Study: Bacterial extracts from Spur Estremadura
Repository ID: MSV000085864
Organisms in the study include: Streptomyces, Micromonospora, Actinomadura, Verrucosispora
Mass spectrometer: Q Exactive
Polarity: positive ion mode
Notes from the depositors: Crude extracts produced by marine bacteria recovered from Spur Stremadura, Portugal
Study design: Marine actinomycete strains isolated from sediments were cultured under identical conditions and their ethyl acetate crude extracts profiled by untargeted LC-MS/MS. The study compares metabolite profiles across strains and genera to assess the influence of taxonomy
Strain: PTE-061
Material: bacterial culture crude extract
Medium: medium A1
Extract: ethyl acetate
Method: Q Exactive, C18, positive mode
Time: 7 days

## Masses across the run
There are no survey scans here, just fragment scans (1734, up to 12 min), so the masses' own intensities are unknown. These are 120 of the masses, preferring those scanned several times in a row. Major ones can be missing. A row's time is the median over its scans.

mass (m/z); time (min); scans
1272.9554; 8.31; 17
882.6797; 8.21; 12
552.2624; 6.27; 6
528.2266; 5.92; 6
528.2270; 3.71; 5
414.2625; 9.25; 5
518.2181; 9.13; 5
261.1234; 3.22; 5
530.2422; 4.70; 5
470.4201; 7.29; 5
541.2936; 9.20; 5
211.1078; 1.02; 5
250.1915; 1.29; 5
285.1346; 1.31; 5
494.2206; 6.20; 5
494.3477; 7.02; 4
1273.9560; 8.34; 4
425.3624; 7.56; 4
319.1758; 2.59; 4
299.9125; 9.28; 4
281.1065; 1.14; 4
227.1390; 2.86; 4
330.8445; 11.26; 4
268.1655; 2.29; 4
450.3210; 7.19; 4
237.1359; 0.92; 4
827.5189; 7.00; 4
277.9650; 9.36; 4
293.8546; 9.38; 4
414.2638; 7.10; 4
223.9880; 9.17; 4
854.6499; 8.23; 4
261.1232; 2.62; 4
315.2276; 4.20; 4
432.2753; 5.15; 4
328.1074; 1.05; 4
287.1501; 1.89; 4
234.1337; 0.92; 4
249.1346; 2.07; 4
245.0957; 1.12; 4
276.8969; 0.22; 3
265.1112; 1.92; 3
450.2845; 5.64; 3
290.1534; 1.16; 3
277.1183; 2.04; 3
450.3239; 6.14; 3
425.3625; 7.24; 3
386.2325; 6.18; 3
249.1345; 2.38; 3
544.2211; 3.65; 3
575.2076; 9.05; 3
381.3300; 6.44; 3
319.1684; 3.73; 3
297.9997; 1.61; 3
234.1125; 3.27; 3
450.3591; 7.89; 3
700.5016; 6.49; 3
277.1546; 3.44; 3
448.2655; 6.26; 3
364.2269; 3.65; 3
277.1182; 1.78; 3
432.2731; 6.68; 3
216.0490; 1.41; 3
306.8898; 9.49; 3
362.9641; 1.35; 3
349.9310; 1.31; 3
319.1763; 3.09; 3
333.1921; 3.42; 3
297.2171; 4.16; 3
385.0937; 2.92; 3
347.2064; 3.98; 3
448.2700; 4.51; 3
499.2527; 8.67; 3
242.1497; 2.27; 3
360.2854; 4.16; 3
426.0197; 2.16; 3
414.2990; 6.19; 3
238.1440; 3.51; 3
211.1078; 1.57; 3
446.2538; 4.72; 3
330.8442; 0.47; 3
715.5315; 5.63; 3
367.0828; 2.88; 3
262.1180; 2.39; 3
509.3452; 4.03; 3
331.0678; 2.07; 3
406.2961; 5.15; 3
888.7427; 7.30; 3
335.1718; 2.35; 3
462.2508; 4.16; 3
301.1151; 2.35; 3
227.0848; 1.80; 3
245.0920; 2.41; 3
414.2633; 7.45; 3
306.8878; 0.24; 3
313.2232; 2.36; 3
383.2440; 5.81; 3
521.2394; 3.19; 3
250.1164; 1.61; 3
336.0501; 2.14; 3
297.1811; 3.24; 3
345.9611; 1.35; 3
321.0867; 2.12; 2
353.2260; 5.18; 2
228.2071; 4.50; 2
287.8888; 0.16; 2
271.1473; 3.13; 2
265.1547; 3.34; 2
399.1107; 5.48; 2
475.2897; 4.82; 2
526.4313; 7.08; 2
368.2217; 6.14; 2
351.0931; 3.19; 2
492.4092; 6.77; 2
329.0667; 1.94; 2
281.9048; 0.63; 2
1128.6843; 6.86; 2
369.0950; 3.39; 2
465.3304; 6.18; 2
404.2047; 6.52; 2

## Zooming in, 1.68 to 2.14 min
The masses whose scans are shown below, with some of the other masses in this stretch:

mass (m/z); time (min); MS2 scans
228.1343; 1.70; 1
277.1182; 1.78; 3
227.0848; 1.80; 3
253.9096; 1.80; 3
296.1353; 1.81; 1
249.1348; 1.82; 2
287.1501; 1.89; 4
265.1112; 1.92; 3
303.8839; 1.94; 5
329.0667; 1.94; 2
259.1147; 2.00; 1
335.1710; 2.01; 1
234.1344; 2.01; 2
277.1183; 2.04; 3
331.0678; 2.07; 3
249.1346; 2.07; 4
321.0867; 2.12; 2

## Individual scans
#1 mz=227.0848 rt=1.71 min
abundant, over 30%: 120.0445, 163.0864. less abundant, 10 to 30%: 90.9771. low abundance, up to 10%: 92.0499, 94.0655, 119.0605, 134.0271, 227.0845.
Fragment formulas: 163.0864 C9H11N2O+, 120.0445 C7H6NO+, 119.0605 C7H7N2+. Tentatively 2-amino-N-(2-methylsulfinylethyl)benzamide, CS(=O)CCNC(=O)c1ccccc1N (C10H14N2O2S, [M+H]+). Estimated probability 0.57.
Structure candidates for C10H14N2O2S [M+H]+, most likely first: 2-amino-N-(2-methylsulfinylethyl)benzamide, CS(=O)CCNC(=O)c1ccccc1N, p=0.57; something else, p=0.43

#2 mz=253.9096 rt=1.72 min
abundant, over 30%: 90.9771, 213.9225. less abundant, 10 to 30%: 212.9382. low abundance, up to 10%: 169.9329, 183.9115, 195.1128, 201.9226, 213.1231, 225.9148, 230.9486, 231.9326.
Reads as inorganic or metal-containing ion. Estimated probability 0.80.

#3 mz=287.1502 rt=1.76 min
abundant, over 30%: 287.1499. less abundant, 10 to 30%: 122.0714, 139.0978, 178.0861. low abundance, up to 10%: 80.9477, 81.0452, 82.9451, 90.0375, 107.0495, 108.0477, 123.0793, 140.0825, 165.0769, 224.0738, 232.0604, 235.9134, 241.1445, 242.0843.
Assigned product ions: 178.0861 C10H12NO2+, 139.0978 C6H11N4+, 122.0714 C6H8N3+, 81.0452 C4H5N2+. Ion C15H19N4O2+, likely [M+H]+ of C15H18N4O2; structure open. Estimated probability 0.92.
Structure candidates for C15H18N4O2 [M+H]+, most likely first: Cc1ncc(CNC(=O)C(O)Cc2ccccc2)c(N)n1 (in silico), p=0.23; something else, p=0.77

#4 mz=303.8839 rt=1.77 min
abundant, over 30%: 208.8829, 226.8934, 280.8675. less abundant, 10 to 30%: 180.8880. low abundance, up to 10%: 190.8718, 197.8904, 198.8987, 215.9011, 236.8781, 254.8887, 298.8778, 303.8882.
Reads as inorganic or metal-containing ion. Estimated probability 0.80.

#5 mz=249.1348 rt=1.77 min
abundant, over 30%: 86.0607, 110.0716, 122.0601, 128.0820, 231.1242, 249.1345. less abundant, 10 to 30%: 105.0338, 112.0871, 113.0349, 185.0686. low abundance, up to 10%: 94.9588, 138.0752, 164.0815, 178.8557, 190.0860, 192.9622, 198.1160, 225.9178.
Fragments: 231.1242 C12H15N4O+, 128.0820 C5H10N3O+, 110.0716 C5H8N3+. Ion formula probably C12H17N4O2+. Estimated probability 0.58.

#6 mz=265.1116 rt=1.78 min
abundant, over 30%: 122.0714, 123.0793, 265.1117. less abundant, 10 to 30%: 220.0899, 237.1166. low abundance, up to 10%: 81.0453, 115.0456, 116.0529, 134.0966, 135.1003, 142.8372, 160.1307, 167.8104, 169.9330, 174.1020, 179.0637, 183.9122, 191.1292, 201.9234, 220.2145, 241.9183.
Fragment formulas: 237.1166 C11H17N4S+, 220.0899 C11H14N3S+, 122.0714 C6H8N3+. The ion is C12H17N4OS+. Estimated probability 1.00. Class: Diazines.

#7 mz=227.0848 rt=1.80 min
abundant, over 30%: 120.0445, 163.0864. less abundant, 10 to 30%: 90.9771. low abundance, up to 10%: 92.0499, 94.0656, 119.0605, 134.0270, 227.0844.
Assigned product ions: 163.0864 C9H11N2O+, 120.0445 C7H6NO+. The ion is C10H15N2O2S+. Estimated probability 0.98. Class: Benzene and substituted derivatives.

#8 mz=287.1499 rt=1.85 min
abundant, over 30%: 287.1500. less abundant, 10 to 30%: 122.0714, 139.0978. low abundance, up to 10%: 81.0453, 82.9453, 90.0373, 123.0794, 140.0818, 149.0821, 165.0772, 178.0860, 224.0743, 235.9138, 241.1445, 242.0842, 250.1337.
Assigned product ions: 139.0978 C6H11N4+, 122.0714 C6H8N3+. Ion C15H19N4O2+, likely [M+H]+ of C15H18N4O2; structure open. Estimated probability 0.94.
Structure candidates for C15H18N4O2 [M+H]+, most likely first: Cc1ncc(CNC(=O)C(O)Cc2ccccc2)c(N)n1 (in silico), p=0.23; something else, p=0.77

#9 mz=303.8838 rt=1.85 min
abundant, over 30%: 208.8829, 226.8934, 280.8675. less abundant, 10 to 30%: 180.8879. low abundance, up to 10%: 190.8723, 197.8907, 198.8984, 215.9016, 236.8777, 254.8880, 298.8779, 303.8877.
Reads as inorganic or metal-containing ion. Estimated probability 0.80.

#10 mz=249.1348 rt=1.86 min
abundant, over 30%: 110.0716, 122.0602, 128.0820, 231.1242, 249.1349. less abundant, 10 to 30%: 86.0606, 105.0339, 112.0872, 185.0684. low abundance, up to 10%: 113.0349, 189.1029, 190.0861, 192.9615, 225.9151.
Assigned product ions: 231.1242 C12H15N4O+, 128.0820 C5H10N3O+, 110.0716 C5H8N3+. Ion formula probably C12H17N4O2+. Estimated probability 0.58.

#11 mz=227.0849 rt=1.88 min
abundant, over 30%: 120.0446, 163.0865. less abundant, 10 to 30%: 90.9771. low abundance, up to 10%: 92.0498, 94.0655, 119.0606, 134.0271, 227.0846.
Assigned product ions: 163.0865 C9H11N2O+, 120.0446 C7H6NO+, 119.0606 C7H7N2+. Tentatively 2-amino-N-(2-methylsulfinylethyl)benzamide, CS(=O)CCNC(=O)c1ccccc1N (C10H14N2O2S, [M+H]+). Estimated probability 0.57. Class: Benzene and substituted derivatives.
Structure candidates for C10H14N2O2S [M+H]+, most likely first: 2-amino-N-(2-methylsulfinylethyl)benzamide, CS(=O)CCNC(=O)c1ccccc1N, p=0.57; something else, p=0.43

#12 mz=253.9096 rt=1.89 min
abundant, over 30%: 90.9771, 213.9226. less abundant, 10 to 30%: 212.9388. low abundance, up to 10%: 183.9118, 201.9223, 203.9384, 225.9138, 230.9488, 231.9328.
Reads as inorganic or metal-containing ion. Estimated probability 0.80.

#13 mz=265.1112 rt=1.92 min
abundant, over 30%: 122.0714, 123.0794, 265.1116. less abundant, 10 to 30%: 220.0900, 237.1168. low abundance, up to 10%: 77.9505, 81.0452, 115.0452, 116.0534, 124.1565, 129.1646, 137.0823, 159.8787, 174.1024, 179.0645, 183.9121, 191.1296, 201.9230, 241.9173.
Assigned product ions: 237.1168 C11H17N4S+, 220.0900 C11H14N3S+, 122.0714 C6H8N3+. The ion is C12H17N4OS+. Estimated probability 0.93.

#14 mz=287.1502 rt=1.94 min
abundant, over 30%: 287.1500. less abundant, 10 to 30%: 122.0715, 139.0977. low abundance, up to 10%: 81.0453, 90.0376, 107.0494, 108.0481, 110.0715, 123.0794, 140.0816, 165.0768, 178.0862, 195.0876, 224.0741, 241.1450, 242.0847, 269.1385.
Fragments: 241.1450 C14H17N4+, 178.0862 C10H12NO2+, 165.0768 C7H9N4O+, 139.0977 C6H11N4+, 122.0715 C6H8N3+, 81.0453 C4H5N2+. Ion C15H19N4O2+, likely [M+H]+ of C15H18N4O2; structure open. Estimated probability 0.93.
Structure candidates for C15H18N4O2 [M+H]+, most likely first: Cc1ncc(CNC(=O)C(O)Cc2ccccc2)c(N)n1 (in silico), p=0.23; something else, p=0.77

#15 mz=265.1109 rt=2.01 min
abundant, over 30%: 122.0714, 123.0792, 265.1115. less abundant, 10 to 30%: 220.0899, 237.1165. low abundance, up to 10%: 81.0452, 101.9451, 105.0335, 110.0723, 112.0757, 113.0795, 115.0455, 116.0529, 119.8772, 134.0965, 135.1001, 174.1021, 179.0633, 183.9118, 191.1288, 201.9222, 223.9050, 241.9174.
Fragments: 237.1165 C11H17N4S+, 220.0899 C11H14N3S+, 179.0633 C9H11N2S+, 174.1021 C10H12N3+, 122.0714 C6H8N3+, 81.0452 C4H5N2+. The ion is C12H17N4OS+. Estimated probability 0.93.

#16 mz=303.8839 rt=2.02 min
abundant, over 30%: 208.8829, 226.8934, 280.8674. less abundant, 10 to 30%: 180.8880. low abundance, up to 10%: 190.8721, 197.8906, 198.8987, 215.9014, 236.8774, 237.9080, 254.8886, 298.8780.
Reads as inorganic or metal-containing ion. Estimated probability 0.80.

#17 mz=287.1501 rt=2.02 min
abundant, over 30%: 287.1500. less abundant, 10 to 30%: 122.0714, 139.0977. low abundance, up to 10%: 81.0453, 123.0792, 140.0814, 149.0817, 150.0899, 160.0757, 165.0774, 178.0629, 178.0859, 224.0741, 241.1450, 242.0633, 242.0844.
Assigned ions: 178.0859 C10H12NO2+, 139.0977 C6H11N4+, 122.0714 C6H8N3+, 81.0453 C4H5N2+. Ion C15H19N4O2+, likely [M+H]+ of C15H18N4O2; structure open. Estimated probability 0.94.
Structure candidates for C15H18N4O2 [M+H]+, most likely first: Cc1ncc(CNC(=O)C(O)Cc2ccccc2)c(N)n1 (in silico), p=0.23; something else, p=0.77

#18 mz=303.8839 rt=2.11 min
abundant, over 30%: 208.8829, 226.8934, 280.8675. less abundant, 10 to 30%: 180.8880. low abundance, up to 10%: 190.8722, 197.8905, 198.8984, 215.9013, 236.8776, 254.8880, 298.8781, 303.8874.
Reads as inorganic or metal-containing ion. Estimated probability 0.80.

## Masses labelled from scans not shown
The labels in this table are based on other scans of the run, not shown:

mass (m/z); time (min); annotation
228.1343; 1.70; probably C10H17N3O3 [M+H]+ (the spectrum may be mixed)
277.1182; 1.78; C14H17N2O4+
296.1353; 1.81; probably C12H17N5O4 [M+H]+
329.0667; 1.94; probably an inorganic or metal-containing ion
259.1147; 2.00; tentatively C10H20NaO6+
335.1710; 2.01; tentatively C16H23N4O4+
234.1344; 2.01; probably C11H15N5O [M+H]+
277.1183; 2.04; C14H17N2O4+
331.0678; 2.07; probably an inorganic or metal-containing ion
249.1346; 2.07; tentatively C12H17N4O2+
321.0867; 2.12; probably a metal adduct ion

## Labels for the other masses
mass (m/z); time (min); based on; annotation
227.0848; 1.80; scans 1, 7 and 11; tentatively 2-amino-N-(2-methylsulfinylethyl)benzamide, C10H14N2O2S [M+H]+
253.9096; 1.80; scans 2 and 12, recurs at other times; probably an inorganic or metal-containing ion (perhaps background, or a peak's tail)
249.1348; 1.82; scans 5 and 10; tentatively C12H17N4O2+
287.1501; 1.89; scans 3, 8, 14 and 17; probably C15H18N4O2 [M+H]+
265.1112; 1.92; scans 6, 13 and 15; C12H17N4OS+
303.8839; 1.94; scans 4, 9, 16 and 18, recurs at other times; probably an inorganic or metal-containing ion (perhaps background, or a peak's tail)